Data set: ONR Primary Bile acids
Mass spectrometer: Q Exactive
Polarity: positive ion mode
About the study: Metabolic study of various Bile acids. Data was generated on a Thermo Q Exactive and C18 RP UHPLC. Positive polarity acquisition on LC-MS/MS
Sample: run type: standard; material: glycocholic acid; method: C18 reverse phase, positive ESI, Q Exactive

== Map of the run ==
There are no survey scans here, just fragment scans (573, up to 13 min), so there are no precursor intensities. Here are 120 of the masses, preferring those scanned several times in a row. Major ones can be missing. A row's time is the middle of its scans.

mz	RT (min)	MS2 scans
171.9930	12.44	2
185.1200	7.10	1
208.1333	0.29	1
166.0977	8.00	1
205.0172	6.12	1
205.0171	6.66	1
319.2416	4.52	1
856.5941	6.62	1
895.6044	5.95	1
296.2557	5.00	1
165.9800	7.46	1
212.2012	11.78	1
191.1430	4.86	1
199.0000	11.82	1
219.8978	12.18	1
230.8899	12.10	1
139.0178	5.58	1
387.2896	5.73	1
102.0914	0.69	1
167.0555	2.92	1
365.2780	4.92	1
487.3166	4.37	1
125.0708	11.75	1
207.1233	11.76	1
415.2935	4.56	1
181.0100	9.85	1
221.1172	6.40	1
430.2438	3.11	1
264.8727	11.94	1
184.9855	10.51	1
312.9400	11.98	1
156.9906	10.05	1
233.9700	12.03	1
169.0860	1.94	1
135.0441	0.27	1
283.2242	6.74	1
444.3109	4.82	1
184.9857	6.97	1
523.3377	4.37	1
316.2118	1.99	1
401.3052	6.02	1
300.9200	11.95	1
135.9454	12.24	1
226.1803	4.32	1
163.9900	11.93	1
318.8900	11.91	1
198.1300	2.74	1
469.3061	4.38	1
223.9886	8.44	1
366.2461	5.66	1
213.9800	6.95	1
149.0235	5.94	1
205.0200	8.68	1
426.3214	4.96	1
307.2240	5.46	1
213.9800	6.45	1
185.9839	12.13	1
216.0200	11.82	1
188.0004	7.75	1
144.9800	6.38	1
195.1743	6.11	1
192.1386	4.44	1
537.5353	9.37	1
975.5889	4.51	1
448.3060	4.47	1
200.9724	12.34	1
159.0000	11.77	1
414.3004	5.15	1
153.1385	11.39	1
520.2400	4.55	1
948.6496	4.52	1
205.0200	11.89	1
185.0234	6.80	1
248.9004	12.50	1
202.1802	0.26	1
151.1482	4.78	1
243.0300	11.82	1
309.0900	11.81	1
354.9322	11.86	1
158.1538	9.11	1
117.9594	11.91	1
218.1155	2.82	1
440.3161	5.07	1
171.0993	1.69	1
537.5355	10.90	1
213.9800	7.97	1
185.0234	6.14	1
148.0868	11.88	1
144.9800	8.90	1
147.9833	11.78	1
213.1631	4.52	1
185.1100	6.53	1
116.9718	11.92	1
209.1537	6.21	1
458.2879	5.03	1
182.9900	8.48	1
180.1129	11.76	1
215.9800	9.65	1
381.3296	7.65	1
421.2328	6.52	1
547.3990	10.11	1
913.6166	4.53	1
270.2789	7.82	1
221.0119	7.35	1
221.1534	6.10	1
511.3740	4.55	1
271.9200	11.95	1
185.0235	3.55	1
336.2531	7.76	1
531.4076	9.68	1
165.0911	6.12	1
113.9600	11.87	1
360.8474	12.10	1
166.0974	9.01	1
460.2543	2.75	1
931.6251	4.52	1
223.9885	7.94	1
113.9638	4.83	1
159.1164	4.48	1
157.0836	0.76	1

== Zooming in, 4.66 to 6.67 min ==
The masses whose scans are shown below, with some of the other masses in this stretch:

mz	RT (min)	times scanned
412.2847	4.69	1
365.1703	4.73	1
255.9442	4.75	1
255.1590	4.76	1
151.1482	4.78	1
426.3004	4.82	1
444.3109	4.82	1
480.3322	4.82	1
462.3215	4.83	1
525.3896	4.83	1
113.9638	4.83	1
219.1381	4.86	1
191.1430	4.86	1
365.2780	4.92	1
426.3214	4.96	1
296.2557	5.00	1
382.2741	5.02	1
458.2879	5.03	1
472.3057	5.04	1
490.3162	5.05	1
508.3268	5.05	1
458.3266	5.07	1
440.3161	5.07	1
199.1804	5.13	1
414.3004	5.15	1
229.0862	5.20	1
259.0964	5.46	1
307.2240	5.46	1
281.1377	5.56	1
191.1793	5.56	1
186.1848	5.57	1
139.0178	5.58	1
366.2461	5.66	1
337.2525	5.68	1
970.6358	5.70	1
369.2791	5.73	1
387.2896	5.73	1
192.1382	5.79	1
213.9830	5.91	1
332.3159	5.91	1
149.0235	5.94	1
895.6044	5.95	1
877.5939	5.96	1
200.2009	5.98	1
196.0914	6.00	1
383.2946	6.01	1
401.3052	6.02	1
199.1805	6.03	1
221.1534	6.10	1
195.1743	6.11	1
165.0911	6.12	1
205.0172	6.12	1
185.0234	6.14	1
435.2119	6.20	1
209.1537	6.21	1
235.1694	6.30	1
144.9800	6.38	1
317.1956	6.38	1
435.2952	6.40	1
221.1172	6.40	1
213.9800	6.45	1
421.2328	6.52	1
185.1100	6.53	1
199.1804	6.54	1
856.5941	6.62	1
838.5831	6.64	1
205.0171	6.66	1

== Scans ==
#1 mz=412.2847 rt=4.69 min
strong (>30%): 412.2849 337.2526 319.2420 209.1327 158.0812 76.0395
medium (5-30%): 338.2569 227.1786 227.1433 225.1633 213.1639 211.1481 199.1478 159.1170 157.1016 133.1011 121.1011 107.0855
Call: Likely formula C26H41NO5 ([M+H-2H2O]+, ion C26H38NO3+). Confidence 0.90.
Peak assignments: 412.2849 precursor; 337.2526 C24H33O+ loss of C2H5NO2; 319.2420 C24H31+ loss of C2H7NO3; 227.1786 C17H23+ loss of C9H15NO3; 227.1433 C16H19O+ loss of C10H19NO2; 225.1633 C17H21+ loss of C9H17NO3; 213.1639 C16H21+ loss of C10H17NO3; 211.1481 C16H19+; 209.1327 C16H17+; 199.1478 C15H19+; 159.1170 C12H15+; 158.0812 C7H12NO3+; 157.1016 C12H13+; 133.1011 C10H13+; 121.1011 C9H13+; 107.0855 C8H11+; 76.0395 C2H6NO2+

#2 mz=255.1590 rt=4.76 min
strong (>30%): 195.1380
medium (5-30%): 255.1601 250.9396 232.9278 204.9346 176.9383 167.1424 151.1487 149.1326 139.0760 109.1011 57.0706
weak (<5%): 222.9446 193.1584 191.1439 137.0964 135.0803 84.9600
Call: Likely formula C14H22O4 ([M+H]+, ion C14H23O4+). Confidence 0.90.
Peak assignments: 255.1601 precursor; 195.1380 C12H19O2+ loss of C2H4O2; 167.1424 C11H19O+ loss of C3H4O3; 151.1487 C11H19+ loss of C3H4O4; 149.1326 C11H17+ loss of C3H6O4; 139.0760 C8H11O2+ loss of C6H12O2; 137.0964 C9H13O+ loss of C5H10O3; 109.1011 C8H13+ loss of C6H10O4; 57.0706 C4H9+ loss of C10H14O4

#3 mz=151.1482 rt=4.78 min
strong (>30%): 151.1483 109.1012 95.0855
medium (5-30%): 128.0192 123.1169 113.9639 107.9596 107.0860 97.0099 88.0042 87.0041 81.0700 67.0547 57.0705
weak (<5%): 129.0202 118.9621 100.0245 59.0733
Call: The ion is C11H19+. Confidence 1.00.
Peak assignments: 151.1483 precursor; 123.1169 C9H15+ loss of C2H4; 109.1012 C8H13+ loss of C3H6; 107.0860 C8H11+ loss of C3H8; 95.0855 C7H11+ loss of C4H8; 81.0700 C6H9+ loss of C5H10; 67.0547 C5H7+ loss of C6H12; 57.0705 C4H9+ loss of C7H10

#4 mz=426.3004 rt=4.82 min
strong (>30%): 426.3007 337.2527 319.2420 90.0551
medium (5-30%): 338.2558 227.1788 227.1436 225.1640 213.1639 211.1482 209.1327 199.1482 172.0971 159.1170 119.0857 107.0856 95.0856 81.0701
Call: Level 3: related to the [M+H-2H2O]+ ion of Ala-DCA, CC(NC(=O)CCC(C)C1CCC2C3CCC4CC(O)CCC4(C)C3CC(O)C12C)C(=O)O, with -H2 (-2.0157 Da). Ion formula C27H40NO3+. The scaffold is a hypothesis.
Peak assignments: 426.3007 precursor; 337.2527 C24H33O+ loss of C3H7NO2; 319.2420 C24H31+ loss of C3H9NO3; 227.1788 C17H23+ loss of C10H17NO3; 227.1436 C16H19O+ loss of C11H21NO2; 225.1640 C17H21+; 213.1639 C16H21+; 211.1482 C16H19+; 209.1327 C16H17+; 199.1482 C15H19+; 172.0971 C8H14NO3+; 159.1170 C12H15+; 119.0857 C9H11+; 107.0856 C8H11+; 95.0856 C7H11+; 90.0551 C3H8NO2+; 81.0701 C6H9+

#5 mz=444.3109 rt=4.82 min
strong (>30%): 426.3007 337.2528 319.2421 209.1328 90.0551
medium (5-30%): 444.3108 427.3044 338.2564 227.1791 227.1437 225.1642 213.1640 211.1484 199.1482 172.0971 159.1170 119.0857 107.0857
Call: The ion is C27H42NO4+. Confidence 1.00.
Peak assignments: 444.3108 precursor; 426.3007 C27H40NO3+ loss of H2O; 337.2528 C24H33O+ loss of C3H9NO3; 319.2421 C24H31+; 227.1791 C17H23+; 227.1437 C16H19O+; 225.1642 C17H21+; 213.1640 C16H21+; 211.1484 C16H19+; 209.1328 C16H17+; 199.1482 C15H19+; 172.0971 C8H14NO3+; 159.1170 C12H15+; 119.0857 C9H11+; 107.0857 C8H11+; 90.0551 C3H8NO2+

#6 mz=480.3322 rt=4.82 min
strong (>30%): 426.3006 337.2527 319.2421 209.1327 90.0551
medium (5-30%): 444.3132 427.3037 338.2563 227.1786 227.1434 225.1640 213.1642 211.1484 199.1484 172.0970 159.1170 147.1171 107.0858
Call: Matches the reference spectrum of Ala-CA. Formula C27H45NO6, ion [M+H]+, structure CC12C(O)CC3C(C(O)CC4CC(O)CCC43C)C1CCC2C(C)CCC(=O)NC(C)C(=O)O. No standard was run, so an isomer is possible.
Peak assignments: 426.3006 C27H40NO3+ loss of 3 H2O; 337.2527 C24H33O+; 319.2421 C24H31+; 227.1786 C17H23+; 227.1434 C16H19O+; 225.1640 C17H21+; 213.1642 C16H21+; 211.1484 C16H19+; 209.1327 C16H17+; 199.1484 C15H19+; 172.0970 C8H14NO3+; 159.1170 C12H15+; 147.1171 C11H15+; 107.0858 C8H11+; 90.0551 C3H8NO2+

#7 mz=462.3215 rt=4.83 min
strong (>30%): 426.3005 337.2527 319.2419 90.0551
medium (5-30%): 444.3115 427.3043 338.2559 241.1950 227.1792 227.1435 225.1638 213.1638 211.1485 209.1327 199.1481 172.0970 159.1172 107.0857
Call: Elutes with scan 6, and the two masses fit one molecule, C27H45NO6, as [M+H]+ there and [M+H-H2O]+ here. Ala-CA, C27H45NO6, [M+H-H2O]+, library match (level 2). SMILES CC(NC(=O)CCC(C)C1CCC2C3C(O)CC4CC(O)CCC4(C)C3CC(O)C12C)C(=O)O.
Peak assignments: 444.3115 C27H42NO4+ loss of H2O; 426.3005 C27H40NO3+ loss of 2 H2O; 337.2527 C24H33O+; 319.2419 C24H31+; 241.1950 C18H25+; 227.1792 C17H23+; 227.1435 C16H19O+; 225.1638 C17H21+; 213.1638 C16H21+; 211.1485 C16H19+; 209.1327 C16H17+; 199.1481 C15H19+; 172.0970 C8H14NO3+; 159.1172 C12H15+; 107.0857 C8H11+; 90.0551 C3H8NO2+

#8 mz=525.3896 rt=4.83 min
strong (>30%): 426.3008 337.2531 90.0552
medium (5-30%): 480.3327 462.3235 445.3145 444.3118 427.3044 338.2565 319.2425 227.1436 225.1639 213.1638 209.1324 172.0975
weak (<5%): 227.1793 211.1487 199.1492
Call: Likely formula C29H49NO6 ([M+NH4]+, ion C29H53N2O6+). Confidence 0.95.
Peak assignments: 480.3327 C27H46NO6+ loss of C2H7N; 444.3118 C27H42NO4+; 426.3008 C27H40NO3+; 227.1436 C16H19O+; 225.1639 C17H21+; 213.1638 C16H21+; 209.1324 C16H17+; 172.0975 C8H14NO3+; 90.0552 C3H8NO2+

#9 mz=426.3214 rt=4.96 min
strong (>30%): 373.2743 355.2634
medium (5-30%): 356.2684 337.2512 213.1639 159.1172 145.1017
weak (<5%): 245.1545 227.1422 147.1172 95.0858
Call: Neutral formula C24H40O5 ([M+NH4]+); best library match cholic acid, SMILES CC(CCC(=O)O)C1CCC2C3C(O)CC4CC(O)CCC4(C)C3CC(O)C12C.
Peak assignments: 373.2743 C24H37O3+ loss of 2 H2O + NH3; 355.2634 C24H35O2+; 227.1422 C16H19O+; 213.1639 C16H21+; 159.1172 C12H15+; 147.1172 C11H15+

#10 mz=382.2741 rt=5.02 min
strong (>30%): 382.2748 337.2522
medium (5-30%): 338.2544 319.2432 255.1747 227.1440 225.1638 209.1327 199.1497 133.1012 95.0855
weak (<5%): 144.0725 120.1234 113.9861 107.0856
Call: The ion is C25H36NO2+. Confidence 0.96.
Peak assignments: 382.2748 precursor; 337.2522 C24H33O+ loss of CH3NO; 319.2432 C24H31+ loss of CH5NO2; 255.1747 C18H23O+ loss of C7H13NO; 227.1440 C16H19O+ loss of C9H17NO; 225.1638 C17H21+ loss of C8H15NO2; 209.1327 C16H17+ loss of C9H19NO2; 133.1012 C10H13+; 107.0856 C8H11+; 95.0855 C7H11+

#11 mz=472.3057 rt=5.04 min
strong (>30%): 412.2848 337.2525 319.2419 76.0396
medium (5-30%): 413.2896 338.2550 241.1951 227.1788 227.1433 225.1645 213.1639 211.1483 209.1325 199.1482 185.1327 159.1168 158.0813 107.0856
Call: Likely formula C28H45NO7 ([M+H-2H2O]+, ion C28H42NO5+). Confidence 0.81. Class: Steroids and steroid derivatives.
Peak assignments: 412.2848 C26H38NO3+ loss of C2H4O2; 337.2525 C24H33O+ loss of C4H9NO4; 319.2419 C24H31+ loss of C4H11NO5; 241.1951 C18H25+; 227.1788 C17H23+; 227.1433 C16H19O+; 225.1645 C17H21+; 213.1639 C16H21+; 211.1483 C16H19+; 209.1325 C16H17+; 199.1482 C15H19+; 185.1327 C14H17+; 159.1168 C12H15+; 158.0813 C7H12NO3+; 107.0856 C8H11+; 76.0396 C2H6NO2+

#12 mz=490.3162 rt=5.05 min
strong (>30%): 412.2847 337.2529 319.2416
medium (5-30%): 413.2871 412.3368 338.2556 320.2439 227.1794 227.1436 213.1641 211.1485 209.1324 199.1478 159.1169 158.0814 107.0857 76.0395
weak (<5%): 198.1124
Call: Elutes with scan 11, and together they fit one molecule, C28H45NO7, as [M+H-2H2O]+ there and [M+H-H2O]+ here. The ion is then C28H44NO6+.
Peak assignments: 412.2847 C26H38NO3+ loss of C2H6O3; 337.2529 C24H33O+ loss of C4H11NO5; 227.1794 C17H23+; 227.1436 C16H19O+; 213.1641 C16H21+; 211.1485 C16H19+; 209.1324 C16H17+; 199.1478 C15H19+; 198.1124 C10H16NO3+; 159.1169 C12H15+; 158.0814 C7H12NO3+; 107.0857 C8H11+; 76.0395 C2H6NO2+

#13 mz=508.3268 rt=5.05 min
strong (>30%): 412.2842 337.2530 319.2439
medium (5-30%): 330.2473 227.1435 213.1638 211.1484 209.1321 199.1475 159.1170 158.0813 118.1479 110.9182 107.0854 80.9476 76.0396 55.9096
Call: Elutes with scan 11, and together they fit one molecule, C28H45NO7, as [M+H-2H2O]+ there and [M+H]+ here. That would make the ion C28H46NO7+.
Peak assignments: 412.2842 C26H38NO3+; 227.1435 C16H19O+; 213.1638 C16H21+; 211.1484 C16H19+; 209.1321 C16H17+; 199.1475 C15H19+; 159.1170 C12H15+; 158.0813 C7H12NO3+; 107.0854 C8H11+; 76.0396 C2H6NO2+

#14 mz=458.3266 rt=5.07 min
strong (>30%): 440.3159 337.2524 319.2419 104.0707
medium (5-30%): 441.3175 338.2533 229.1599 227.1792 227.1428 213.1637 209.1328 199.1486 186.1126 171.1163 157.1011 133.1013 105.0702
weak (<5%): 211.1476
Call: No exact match. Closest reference: Ala-CA, CC(NC(=O)CCC(C)C1CCC2C3C(O)CC4CC(O)CCC4(C)C3CC(O)C12C)C(=O)O ([M+H-2H2O]+ 444.3108), shifted by +14.0157 (+CH2). Ion formula C28H44NO4+. Most simply one more CH2 (methylated form or homolog), position undetermined. Treat the relationship as a lead only.
Peak assignments: 440.3159 C28H42NO3+ loss of H2O; 337.2524 C24H33O+ loss of C4H11NO3; 227.1792 C17H23+; 227.1428 C16H19O+; 213.1637 C16H21+; 211.1476 C16H19+; 209.1328 C16H17+; 199.1486 C15H19+; 186.1126 C9H16NO3+; 171.1163 C13H15+; 157.1011 C12H13+; 133.1013 C10H13+; 105.0702 C8H9+; 104.0707 C4H10NO2+

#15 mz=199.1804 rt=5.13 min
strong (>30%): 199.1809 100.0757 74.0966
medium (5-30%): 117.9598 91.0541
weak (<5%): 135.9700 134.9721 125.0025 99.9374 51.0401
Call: Likely formula C11H22N2O ([M+H]+, ion C11H23N2O+). Confidence 0.97.
Peak assignments: 199.1809 precursor; 100.0757 C5H10NO+ loss of C6H13N; 91.0541 C7H7+; 74.0966 C4H12N+ loss of C7H11NO
Structure candidates for C11H22N2O [M+H]+, most likely first: 3-cyclohexyl-1,1-diethylurea, CCN(CC)C(=O)NC1CCCCC1, p=27%; something else, p=73%

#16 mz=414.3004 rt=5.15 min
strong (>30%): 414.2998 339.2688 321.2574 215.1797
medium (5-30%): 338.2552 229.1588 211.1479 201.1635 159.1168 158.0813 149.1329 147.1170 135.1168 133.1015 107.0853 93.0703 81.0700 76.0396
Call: The ion is C26H40NO3+. Confidence 1.00.
Peak assignments: 414.2998 precursor; 339.2688 C24H35O+ loss of C2H5NO2; 321.2574 C24H33+ loss of C2H7NO3; 229.1588 C16H21O+ loss of C10H19NO2; 215.1797 C16H23+ loss of C10H17NO3; 211.1479 C16H19+; 201.1635 C15H21+; 159.1168 C12H15+; 158.0813 C7H12NO3+; 149.1329 C11H17+; 147.1170 C11H15+; 135.1168 C10H15+; 133.1015 C10H13+; 107.0853 C8H11+; 93.0703 C7H9+; 81.0700 C6H9+; 76.0396 C2H6NO2+

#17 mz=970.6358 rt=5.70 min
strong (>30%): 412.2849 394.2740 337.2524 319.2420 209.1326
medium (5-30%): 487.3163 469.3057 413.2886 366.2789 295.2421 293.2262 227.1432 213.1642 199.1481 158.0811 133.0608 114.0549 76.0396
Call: Formula: undetermined. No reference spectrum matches.

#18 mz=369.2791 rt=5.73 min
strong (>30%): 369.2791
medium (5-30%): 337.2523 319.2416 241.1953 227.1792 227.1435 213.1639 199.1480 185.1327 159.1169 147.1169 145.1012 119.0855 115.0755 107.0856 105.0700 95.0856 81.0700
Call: The ion is C25H37O2+. Confidence 1.00.
Peak assignments: 369.2791 precursor; 337.2523 C24H33O+ loss of CH4O; 319.2416 C24H31+; 241.1953 C18H25+ loss of C7H12O2; 227.1792 C17H23+ loss of C8H14O2; 227.1435 C16H19O+ loss of C9H18O; 213.1639 C16H21+ loss of C9H16O2; 199.1480 C15H19+ loss of C10H18O2; 185.1327 C14H17+ loss of C11H20O2; 159.1169 C12H15+; 147.1169 C11H15+; 145.1012 C11H13+; 119.0855 C9H11+; 115.0755 C6H11O2+; 107.0856 C8H11+; 105.0700 C8H9+; 95.0856 C7H11+; 81.0700 C6H9+

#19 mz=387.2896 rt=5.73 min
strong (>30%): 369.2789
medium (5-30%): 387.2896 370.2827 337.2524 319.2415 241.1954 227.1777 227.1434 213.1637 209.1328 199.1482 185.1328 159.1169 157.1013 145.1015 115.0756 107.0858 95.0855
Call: The ion is C25H39O3+. Confidence 1.00. Class: Steroids and steroid derivatives.
Peak assignments: 387.2896 precursor; 369.2789 C25H37O2+ loss of H2O; 337.2524 C24H33O+; 319.2415 C24H31+; 241.1954 C18H25+ loss of C7H14O3; 227.1434 C16H19O+ loss of C9H20O2; 213.1637 C16H21+ loss of C9H18O3; 209.1328 C16H17+; 199.1482 C15H19+ loss of C10H20O3; 185.1328 C14H17+; 159.1169 C12H15+; 157.1013 C12H13+; 145.1015 C11H13+; 115.0756 C6H11O2+; 107.0858 C8H11+; 95.0855 C7H11+

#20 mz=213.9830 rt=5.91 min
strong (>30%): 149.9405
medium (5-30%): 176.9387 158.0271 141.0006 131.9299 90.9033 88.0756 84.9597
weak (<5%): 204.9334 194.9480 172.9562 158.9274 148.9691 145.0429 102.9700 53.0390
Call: Likely inorganic or metal-containing ion. Confidence 0.80.

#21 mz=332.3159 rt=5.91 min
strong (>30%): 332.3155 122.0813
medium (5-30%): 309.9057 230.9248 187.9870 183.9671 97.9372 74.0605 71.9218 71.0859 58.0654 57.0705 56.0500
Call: The ion is C19H42NO3+. Confidence 0.95.
Peak assignments: 332.3155 precursor; 122.0813 C4H12NO3+; 74.0605 C3H8NO+; 71.0859 C5H11+; 58.0654 C3H8N+; 57.0705 C4H9+; 56.0500 C3H6N+
Structure candidates for C19H42NO3 [M]+, most likely first: CCCCCCCCCCCCCCC[N+](O)(CCO)CCO (in silico), p=15%; something else, p=85%

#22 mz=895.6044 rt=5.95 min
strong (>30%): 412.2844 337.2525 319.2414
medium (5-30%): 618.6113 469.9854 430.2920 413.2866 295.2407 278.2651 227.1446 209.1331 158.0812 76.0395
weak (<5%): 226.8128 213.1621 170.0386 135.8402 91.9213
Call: Tentative composition C52H83N2O10+. Confidence 0.65.
Peak assignments: 412.2844 C26H38NO3+; 337.2525 C24H33O+; 319.2414 C24H31+; 209.1331 C16H17+; 158.0812 C7H12NO3+; 76.0395 C2H6NO2+
Structure candidates for C52H84N2O11 [M+H-H2O]+, most likely first: CC(CCC(=O)NCC(=O)OC1CCC2(C)C(C1)CC(O)C1C2CC(O)C2(C)C(C(C)CCC(=O)NCC(=O)O)CCC12)C1CCC2C3C(O)CC4CC(O)CCC4(C)C3CC(O)C12C, p=29%; something else, p=71%

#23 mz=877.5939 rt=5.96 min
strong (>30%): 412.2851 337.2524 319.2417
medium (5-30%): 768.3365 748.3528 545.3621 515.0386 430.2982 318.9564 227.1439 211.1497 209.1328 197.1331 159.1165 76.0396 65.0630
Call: Formula: undetermined. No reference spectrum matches.

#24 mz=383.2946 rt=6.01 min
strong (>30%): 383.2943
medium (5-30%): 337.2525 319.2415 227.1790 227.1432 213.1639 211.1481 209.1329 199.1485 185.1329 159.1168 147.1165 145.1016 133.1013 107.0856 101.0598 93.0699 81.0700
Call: The ion is C26H39O2+. Confidence 0.99. Class: Steroids and steroid derivatives.
Peak assignments: 383.2943 precursor; 337.2525 C24H33O+ loss of C2H6O; 319.2415 C24H31+; 227.1790 C17H23+ loss of C9H16O2; 227.1432 C16H19O+ loss of C10H20O; 213.1639 C16H21+ loss of C10H18O2; 211.1481 C16H19+ loss of C10H20O2; 209.1329 C16H17+ loss of C10H22O2; 199.1485 C15H19+ loss of C11H20O2; 185.1329 C14H17+ loss of C12H22O2; 159.1168 C12H15+; 147.1165 C11H15+; 145.1016 C11H13+; 133.1013 C10H13+; 107.0856 C8H11+; 101.0598 C5H9O2+; 93.0699 C7H9+; 81.0700 C6H9+

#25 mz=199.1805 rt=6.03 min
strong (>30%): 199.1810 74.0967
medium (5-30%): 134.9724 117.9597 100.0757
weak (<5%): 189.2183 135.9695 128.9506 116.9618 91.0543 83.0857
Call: Likely formula C11H22N2O ([M+H]+, ion C11H23N2O+). Confidence 0.93.
Peak assignments: 199.1810 precursor; 100.0757 C5H10NO+ loss of C6H13N; 74.0967 C4H12N+ loss of C7H11NO
Structure candidates for C11H22N2O [M+H]+, most likely first: 3-cyclohexyl-1,1-diethylurea, CCN(CC)C(=O)NC1CCCCC1, p=20%; something else, p=80%

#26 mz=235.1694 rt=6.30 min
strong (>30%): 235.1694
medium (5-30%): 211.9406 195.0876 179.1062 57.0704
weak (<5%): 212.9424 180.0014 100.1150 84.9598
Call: Likely formula C15H22O2 ([M+H]+, ion C15H23O2+). Confidence 0.97.
Peak assignments: 235.1694 precursor; 179.1062 C11H15O2+ loss of C4H8; 57.0704 C4H9+ loss of C11H14O2
Structure candidates for C15H22O2 [M+H]+, most likely first: 3,5-Ditert-butyl-4-hydroxybenzaldehyde, CC(C)(C)c1cc(C=O)cc(C(C)(C)C)c1O, p=30%; 3,5-Di-tert-butylsalicylaldehyde, CC(C)(C)c1cc(C=O)c(O)c(C(C)(C)C)c1, p=9%; butan-2-yl 4-tert-butylbenzoate, CCC(C)OC(=O)c1ccc(C(C)(C)C)cc1, p=3%; something else, p=58%

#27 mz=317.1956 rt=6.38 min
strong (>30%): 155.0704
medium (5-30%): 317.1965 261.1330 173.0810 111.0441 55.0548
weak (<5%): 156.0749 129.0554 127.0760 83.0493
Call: Tentative composition C16H29O6+. Confidence 0.81.
Peak assignments: 317.1965 precursor; 261.1330 C12H21O6+ loss of C4H8; 173.0810 C8H13O4+ loss of C8H16O2; 155.0704 C8H11O3+ loss of C8H18O3; 111.0441 C6H7O2+; 83.0493 C5H7O+; 55.0548 C4H7+
Structure candidates for C16H30O7 [M+H-H2O]+, most likely first: 6-[2-[2-(2-butoxyethoxy)ethoxy]ethoxy]-6-oxohexanoic acid, CCCCOCCOCCOCCOC(=O)CCCCC(=O)O, p=18%; CCCCOCCOCCOC(=O)CCCCC(=O)OCCO (in silico), p=6%; something else, p=76%

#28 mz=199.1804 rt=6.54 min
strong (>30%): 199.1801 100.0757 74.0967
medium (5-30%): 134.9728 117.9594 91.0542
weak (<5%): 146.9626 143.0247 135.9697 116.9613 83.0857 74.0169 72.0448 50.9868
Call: Likely formula C11H22N2O ([M+H]+, ion C11H23N2O+). Confidence 0.93.
Peak assignments: 199.1801 precursor; 100.0757 C5H10NO+ loss of C6H13N; 91.0542 C7H7+; 83.0857 C6H11+ loss of C5H12N2O; 74.0967 C4H12N+ loss of C7H11NO
Structure candidates for C11H22N2O [M+H]+, most likely first: 3-cyclohexyl-1,1-diethylurea, CCN(CC)C(=O)NC1CCCCC1, p=20%; something else, p=80%

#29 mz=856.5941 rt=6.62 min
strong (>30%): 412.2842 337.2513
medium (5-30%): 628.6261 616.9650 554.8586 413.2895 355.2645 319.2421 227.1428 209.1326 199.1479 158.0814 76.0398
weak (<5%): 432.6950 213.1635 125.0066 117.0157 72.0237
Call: Likely formula C50H81NO10 ([M+H]+, ion C50H82NO10+). Confidence 0.91.
Peak assignments: 412.2842 C26H38NO3+; 319.2421 C24H31+; 227.1428 C16H19O+; 213.1635 C16H21+; 209.1326 C16H17+; 199.1479 C15H19+; 158.0814 C7H12NO3+; 76.0398 C2H6NO2+
Structure candidates for C50H81NO10 [M+H]+, most likely first: CC(CCC(=O)OC1CCC2(C)C(C1)CC(O)C1C2CC(O)C2(C)C(C(C)CCC(=O)NCC(=O)O)CCC12)C1CCC2C3C(O)CC4CC(O)CCC4(C)C3CC(O)C12C, p=49%; CC(CCC(=O)NCC(=O)OC1CCC2(C)C(C1)CC(O)C1C2CC(O)C2(C)C(C(C)CCC(=O)O)CCC12)C1CCC2C3C(O)CC4CC(O)CCC4(C)C3CC(O)C12C, p=25%; something else, p=26%

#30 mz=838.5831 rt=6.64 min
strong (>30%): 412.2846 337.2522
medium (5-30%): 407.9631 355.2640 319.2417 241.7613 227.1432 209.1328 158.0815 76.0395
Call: Comes out with scan 29, and the two masses fit one molecule, C50H81NO10, as [M+H]+ there and [M+H-H2O]+ here. That would make the ion C50H80NO9+.
Peak assignments: 412.2846 C26H38NO3+; 355.2640 C24H35O2+; 337.2522 C24H33O+; 319.2417 C24H31+; 227.1432 C16H19O+; 209.1328 C16H17+; 158.0815 C7H12NO3+; 76.0395 C2H6NO2+

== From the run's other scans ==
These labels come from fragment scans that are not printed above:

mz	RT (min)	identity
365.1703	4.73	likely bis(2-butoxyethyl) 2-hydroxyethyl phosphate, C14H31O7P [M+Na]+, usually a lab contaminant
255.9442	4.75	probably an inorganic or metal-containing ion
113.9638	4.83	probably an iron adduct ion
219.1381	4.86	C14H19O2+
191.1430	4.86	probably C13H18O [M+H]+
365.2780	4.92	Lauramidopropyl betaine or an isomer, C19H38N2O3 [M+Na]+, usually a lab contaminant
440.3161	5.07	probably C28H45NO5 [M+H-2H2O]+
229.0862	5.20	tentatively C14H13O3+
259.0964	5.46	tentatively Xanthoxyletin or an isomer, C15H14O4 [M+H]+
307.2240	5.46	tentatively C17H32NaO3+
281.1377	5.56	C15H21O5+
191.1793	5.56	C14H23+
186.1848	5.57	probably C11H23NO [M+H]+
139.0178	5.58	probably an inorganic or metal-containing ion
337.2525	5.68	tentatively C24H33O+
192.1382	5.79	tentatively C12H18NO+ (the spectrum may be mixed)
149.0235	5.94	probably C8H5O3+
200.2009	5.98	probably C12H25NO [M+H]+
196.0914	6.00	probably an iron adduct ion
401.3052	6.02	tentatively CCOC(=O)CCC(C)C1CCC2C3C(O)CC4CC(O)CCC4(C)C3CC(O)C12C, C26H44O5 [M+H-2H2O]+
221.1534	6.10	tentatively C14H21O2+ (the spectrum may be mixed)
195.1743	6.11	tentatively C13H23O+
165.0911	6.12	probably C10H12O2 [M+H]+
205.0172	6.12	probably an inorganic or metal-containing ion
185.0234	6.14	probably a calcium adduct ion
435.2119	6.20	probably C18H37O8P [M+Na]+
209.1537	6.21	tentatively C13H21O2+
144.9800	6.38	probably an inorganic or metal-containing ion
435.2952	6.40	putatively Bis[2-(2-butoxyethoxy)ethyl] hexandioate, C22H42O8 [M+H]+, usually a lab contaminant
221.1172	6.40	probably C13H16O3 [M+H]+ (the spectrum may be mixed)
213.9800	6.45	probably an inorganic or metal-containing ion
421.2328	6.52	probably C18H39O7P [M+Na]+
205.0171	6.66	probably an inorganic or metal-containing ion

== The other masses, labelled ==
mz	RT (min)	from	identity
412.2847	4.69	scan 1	probably C26H41NO5 [M+H-2H2O]+
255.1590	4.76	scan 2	probably C14H22O4 [M+H]+
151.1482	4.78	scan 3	C11H19+
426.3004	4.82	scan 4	C27H40NO3+
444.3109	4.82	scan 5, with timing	probably [M+H-2H2O]+ of the molecule that gives 480.3322 (putatively Ala-CA)
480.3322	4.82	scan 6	putatively Ala-CA, C27H45NO6 [M+H]+
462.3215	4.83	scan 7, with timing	probably [M+H-H2O]+ of the molecule that gives 480.3322 (putatively Ala-CA)
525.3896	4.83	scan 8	probably C29H49NO6 [M+NH4]+
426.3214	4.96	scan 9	putatively cholic acid, C24H40O5 [M+NH4]+
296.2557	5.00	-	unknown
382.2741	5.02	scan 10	C25H36NO2+
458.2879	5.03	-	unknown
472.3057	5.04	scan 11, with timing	probably [M+H-2H2O]+ of the molecule that gives 508.3268 (C28H45NO7)
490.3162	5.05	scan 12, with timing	probably [M+H-H2O]+ of the molecule that gives 508.3268 (C28H45NO7)
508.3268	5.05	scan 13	probably C28H45NO7 [M+H]+
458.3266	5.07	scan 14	C28H44NO4+
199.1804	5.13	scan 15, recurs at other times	probably C11H22N2O [M+H]+ (perhaps background, or a peak's tail)
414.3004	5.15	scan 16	C26H40NO3+
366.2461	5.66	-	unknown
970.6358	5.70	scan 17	unknown
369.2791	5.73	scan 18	C25H37O2+
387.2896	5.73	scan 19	C25H39O3+
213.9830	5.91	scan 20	probably an inorganic or metal-containing ion
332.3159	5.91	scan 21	C19H42NO3+
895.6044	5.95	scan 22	tentatively C52H83N2O10+
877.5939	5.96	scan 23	unknown
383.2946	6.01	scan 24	C26H39O2+
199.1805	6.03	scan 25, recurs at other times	probably C11H22N2O [M+H]+ (perhaps background, or a peak's tail)
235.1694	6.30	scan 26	probably C15H22O2 [M+H]+
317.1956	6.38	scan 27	tentatively C16H29O6+
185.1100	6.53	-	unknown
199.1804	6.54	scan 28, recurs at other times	probably C11H22N2O [M+H]+ (perhaps background, or a peak's tail)
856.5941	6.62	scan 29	probably C50H81NO10 [M+H]+
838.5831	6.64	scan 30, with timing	probably [M+H-H2O]+ of the molecule that gives 856.5941 (C50H81NO10)

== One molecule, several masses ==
- At 4.82 min, 3 masses probably come from one molecule, putatively Ala-CA (C27H45NO6): 480.3322 [M+H]+, 462.3215 [M+H-H2O]+ and 444.3109 [M+H-2H2O]+.
- At 5.05 min, 3 masses probably come from one molecule, C28H45NO7: 508.3268 [M+H]+, 490.3162 [M+H-H2O]+ and 472.3057 [M+H-2H2O]+.
- At 6.62 min, 2 masses probably come from one molecule, C50H81NO10: 856.5941 [M+H]+ and 838.5831 [M+H-H2O]+.